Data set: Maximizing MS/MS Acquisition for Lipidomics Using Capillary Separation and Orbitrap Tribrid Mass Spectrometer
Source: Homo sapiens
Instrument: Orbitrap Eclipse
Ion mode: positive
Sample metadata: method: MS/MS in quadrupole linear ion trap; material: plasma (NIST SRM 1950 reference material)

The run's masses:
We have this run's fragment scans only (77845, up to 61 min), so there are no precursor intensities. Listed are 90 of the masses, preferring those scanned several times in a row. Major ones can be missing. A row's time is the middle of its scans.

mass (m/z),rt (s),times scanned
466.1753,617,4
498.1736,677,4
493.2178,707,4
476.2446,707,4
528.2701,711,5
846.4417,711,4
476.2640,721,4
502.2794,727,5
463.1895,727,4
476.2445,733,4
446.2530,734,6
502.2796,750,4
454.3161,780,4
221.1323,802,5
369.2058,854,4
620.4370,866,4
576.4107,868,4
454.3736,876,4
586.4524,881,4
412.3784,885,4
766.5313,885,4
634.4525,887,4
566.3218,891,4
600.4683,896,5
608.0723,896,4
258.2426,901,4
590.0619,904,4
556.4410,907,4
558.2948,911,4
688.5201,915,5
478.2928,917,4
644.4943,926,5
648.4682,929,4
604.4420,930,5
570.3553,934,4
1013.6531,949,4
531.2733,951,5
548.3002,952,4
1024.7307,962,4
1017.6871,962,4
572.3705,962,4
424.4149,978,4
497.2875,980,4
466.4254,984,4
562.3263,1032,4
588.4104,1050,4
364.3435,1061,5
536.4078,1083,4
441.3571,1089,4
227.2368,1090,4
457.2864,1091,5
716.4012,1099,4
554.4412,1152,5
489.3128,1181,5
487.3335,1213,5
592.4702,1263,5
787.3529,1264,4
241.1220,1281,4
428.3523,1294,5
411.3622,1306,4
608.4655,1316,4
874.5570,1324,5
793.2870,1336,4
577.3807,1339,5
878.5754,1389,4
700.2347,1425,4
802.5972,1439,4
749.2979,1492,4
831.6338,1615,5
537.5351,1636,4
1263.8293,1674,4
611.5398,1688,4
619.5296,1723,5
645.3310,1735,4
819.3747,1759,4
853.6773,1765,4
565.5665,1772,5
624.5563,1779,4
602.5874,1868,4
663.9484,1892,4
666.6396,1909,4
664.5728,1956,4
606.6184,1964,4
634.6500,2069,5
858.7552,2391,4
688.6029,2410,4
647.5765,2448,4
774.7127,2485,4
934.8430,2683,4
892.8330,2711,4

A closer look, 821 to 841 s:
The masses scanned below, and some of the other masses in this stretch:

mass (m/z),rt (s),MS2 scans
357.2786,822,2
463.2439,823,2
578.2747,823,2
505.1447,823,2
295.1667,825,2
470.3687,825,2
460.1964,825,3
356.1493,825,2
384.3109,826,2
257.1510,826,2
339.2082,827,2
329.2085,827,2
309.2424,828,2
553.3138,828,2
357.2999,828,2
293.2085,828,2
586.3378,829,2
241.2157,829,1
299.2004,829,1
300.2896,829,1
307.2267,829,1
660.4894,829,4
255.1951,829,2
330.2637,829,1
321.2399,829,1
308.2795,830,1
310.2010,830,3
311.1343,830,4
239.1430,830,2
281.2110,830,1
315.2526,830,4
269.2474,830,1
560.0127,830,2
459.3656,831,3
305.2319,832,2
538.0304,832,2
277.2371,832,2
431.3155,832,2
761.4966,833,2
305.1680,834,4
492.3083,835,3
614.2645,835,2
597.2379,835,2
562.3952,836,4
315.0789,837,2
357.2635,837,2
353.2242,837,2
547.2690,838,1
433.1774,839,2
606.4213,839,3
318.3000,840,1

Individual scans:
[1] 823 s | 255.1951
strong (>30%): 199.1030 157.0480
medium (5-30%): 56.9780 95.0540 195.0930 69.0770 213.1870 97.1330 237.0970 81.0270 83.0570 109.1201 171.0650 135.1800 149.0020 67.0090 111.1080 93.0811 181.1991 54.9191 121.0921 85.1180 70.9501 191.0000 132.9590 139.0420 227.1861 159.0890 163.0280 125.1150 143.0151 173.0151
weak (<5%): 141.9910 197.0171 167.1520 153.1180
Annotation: Best ion formula, uncertain: C15H27O3+. A better scan would help confirm this. Much of the strong signal is not assigned to this ion.

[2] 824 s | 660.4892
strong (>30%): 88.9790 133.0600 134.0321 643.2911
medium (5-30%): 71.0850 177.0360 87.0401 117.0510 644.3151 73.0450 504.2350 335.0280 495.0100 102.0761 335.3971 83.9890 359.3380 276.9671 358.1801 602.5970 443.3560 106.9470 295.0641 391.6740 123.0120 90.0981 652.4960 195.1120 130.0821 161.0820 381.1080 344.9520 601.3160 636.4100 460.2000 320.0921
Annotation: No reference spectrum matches. Formula: undetermined.

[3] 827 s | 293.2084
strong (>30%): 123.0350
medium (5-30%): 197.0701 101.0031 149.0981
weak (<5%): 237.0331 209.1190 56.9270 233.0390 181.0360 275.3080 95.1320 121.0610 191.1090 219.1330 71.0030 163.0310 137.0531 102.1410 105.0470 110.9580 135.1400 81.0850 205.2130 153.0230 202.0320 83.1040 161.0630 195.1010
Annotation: Best ion formula, uncertain: C16H30NaO3+. Another ion of the same compound would help confirm this. Much of the strong signal is not assigned to this ion.

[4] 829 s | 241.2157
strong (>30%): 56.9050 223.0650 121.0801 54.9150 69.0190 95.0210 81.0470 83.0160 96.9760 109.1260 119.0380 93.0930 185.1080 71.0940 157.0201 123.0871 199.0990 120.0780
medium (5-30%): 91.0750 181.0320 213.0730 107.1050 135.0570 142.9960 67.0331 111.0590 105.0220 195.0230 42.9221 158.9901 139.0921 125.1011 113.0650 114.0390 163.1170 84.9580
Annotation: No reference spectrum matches. Formula: undetermined.

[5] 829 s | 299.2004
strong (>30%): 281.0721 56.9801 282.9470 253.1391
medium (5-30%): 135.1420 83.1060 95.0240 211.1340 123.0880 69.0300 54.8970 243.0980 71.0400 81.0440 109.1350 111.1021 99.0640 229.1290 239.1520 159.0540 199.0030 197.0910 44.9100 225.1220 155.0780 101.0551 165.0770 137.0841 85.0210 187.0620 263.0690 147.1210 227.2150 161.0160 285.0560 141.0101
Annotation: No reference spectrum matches. Formula: undetermined.

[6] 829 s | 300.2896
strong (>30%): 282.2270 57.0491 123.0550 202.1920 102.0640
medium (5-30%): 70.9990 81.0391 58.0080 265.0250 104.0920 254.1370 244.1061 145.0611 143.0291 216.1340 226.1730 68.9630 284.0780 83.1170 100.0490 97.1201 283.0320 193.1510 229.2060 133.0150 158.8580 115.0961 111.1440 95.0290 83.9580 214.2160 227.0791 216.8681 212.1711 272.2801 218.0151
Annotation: Best ion formula, uncertain: C18H38NO2+.

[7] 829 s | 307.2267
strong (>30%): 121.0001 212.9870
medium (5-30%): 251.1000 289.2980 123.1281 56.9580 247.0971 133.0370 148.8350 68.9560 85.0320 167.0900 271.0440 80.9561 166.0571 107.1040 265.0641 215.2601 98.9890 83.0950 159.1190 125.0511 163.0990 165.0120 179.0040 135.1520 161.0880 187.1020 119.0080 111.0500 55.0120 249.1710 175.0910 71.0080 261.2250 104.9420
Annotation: Best ion formula, uncertain: C19H31O3+.

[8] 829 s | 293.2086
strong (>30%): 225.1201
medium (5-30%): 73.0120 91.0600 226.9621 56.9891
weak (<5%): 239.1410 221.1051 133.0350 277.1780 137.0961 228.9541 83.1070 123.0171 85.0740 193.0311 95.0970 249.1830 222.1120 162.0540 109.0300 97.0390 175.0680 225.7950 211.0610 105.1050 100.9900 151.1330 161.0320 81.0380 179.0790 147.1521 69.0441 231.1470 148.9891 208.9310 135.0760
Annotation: Best ion formula, uncertain: C16H30NaO3+. Another ion of the same compound would help confirm this. Much of the strong signal is not assigned to this ion.

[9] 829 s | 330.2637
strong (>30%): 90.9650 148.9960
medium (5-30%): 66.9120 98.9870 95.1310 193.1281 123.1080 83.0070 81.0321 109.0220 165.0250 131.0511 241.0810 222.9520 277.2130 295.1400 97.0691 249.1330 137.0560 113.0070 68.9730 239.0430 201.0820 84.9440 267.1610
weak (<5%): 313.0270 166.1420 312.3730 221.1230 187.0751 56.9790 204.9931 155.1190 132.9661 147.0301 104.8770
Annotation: Best ion formula, uncertain: C18H36NO4+. Much of the strong signal is not assigned to this ion.

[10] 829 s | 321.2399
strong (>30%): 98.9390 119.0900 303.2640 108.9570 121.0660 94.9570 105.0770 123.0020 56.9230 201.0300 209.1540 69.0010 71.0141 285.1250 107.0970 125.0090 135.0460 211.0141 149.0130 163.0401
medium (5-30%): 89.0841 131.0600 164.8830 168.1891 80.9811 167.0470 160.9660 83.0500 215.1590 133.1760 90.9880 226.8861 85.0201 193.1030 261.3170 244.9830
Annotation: Best ion formula, uncertain: C18H34NaO3+. Another ion of the same compound would help confirm this.

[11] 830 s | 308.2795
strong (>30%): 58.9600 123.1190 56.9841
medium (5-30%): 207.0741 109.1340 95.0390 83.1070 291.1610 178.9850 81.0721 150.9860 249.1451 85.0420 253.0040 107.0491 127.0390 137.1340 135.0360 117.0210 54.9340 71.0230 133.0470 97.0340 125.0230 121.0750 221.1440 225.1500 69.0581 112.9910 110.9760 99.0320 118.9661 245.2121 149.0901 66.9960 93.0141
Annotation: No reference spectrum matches. Formula: undetermined.

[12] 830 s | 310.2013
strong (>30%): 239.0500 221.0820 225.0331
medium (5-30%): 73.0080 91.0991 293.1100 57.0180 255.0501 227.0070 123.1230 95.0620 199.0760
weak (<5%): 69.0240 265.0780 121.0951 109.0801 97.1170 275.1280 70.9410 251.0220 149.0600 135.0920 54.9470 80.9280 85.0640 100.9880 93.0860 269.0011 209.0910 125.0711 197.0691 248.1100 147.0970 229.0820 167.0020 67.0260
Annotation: Best ion formula, uncertain: C17H28NO4+. Much of the strong signal is not assigned to this ion.

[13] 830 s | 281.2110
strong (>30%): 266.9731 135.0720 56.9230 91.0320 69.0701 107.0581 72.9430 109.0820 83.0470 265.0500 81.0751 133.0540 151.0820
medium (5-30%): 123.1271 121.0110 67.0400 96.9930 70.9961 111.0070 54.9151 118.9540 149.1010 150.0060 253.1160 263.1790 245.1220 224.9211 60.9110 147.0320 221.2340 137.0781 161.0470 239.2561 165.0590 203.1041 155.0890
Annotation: Best ion formula, uncertain: C17H29O3+. Much of the strong signal is not assigned to this ion.

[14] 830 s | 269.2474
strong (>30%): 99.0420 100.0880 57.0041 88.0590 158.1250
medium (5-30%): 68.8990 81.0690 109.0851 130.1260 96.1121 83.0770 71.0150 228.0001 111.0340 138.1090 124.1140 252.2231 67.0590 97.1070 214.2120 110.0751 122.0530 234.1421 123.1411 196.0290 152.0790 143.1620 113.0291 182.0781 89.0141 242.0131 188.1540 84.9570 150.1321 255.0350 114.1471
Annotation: Best ion formula, uncertain: C17H33O2+. Much of the strong signal is not assigned to this ion.

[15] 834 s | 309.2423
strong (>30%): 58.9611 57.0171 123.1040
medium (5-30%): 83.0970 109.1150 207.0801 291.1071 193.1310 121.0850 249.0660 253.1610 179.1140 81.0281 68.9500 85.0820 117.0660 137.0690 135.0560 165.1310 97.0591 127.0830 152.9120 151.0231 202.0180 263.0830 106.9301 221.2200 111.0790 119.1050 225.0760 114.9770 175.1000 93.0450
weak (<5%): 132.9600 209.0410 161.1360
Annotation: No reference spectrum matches. Formula: undetermined.

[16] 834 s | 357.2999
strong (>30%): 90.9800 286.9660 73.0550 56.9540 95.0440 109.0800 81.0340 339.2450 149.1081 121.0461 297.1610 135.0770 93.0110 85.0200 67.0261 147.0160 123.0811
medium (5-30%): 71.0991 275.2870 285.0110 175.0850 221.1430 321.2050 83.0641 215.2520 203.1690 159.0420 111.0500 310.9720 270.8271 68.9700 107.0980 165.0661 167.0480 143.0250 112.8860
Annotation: Best ion formula, uncertain: C21H41O4+. Much of the strong signal is not assigned to this ion.

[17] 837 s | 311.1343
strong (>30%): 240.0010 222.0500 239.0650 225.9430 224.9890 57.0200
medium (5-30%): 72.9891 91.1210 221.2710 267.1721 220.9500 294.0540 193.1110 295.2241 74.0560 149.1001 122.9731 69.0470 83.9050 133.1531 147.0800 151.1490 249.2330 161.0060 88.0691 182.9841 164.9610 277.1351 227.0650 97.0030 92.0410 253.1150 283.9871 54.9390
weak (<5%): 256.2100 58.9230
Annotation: Likely siloxane background ion. A better scan would help confirm this. Confidence 0.93.

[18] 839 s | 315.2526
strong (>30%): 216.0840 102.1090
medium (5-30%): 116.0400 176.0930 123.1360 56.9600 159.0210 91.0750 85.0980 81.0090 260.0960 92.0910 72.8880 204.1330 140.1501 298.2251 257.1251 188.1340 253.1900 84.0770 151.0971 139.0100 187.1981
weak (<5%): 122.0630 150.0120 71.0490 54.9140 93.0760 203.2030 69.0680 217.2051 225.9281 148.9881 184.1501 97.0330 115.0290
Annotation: Best ion formula, uncertain: C18H35O4+. A better scan would help confirm this. Much of the strong signal is not assigned to this ion.

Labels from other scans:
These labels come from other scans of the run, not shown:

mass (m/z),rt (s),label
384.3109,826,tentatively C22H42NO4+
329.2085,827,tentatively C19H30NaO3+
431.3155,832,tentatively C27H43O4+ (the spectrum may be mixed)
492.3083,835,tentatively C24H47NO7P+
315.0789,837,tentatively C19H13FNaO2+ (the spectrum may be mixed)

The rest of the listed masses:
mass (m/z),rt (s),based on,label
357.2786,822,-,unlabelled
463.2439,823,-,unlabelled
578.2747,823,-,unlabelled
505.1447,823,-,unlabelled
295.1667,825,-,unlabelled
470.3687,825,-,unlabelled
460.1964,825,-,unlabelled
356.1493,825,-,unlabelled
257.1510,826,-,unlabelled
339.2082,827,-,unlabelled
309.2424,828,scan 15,unlabelled
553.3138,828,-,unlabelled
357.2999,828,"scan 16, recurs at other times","tentatively C21H41O4+ (the spectrum may be mixed) (perhaps background, or a peak's tail)"
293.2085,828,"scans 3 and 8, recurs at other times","tentatively C16H30NaO3+ (the spectrum may be mixed) (perhaps background, or a peak's tail)"
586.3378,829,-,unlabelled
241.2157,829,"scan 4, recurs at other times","unlabelled (perhaps background, or a peak's tail)"
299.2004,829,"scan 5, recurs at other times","unlabelled (perhaps background, or a peak's tail)"
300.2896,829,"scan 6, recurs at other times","tentatively C18H38NO2+ (perhaps background, or a peak's tail)"
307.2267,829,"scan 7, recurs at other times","tentatively C19H31O3+ (perhaps background, or a peak's tail)"
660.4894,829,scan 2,unlabelled
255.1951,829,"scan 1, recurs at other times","tentatively C15H27O3+ (the spectrum may be mixed) (perhaps background, or a peak's tail)"
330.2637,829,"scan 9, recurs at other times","tentatively C18H36NO4+ (the spectrum may be mixed) (perhaps background, or a peak's tail)"
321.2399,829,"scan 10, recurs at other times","tentatively C18H34NaO3+ (perhaps background, or a peak's tail)"
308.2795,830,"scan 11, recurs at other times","unlabelled (perhaps background, or a peak's tail)"
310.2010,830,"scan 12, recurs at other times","tentatively C17H28NO4+ (the spectrum may be mixed) (perhaps background, or a peak's tail)"
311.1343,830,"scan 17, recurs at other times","probably a siloxane background ion (perhaps background, or a peak's tail)"
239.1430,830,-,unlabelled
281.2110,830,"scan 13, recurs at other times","tentatively C17H29O3+ (the spectrum may be mixed) (perhaps background, or a peak's tail)"
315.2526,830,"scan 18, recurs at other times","tentatively C18H35O4+ (the spectrum may be mixed) (perhaps background, or a peak's tail)"
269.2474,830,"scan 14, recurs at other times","tentatively C17H33O2+ (the spectrum may be mixed) (perhaps background, or a peak's tail)"
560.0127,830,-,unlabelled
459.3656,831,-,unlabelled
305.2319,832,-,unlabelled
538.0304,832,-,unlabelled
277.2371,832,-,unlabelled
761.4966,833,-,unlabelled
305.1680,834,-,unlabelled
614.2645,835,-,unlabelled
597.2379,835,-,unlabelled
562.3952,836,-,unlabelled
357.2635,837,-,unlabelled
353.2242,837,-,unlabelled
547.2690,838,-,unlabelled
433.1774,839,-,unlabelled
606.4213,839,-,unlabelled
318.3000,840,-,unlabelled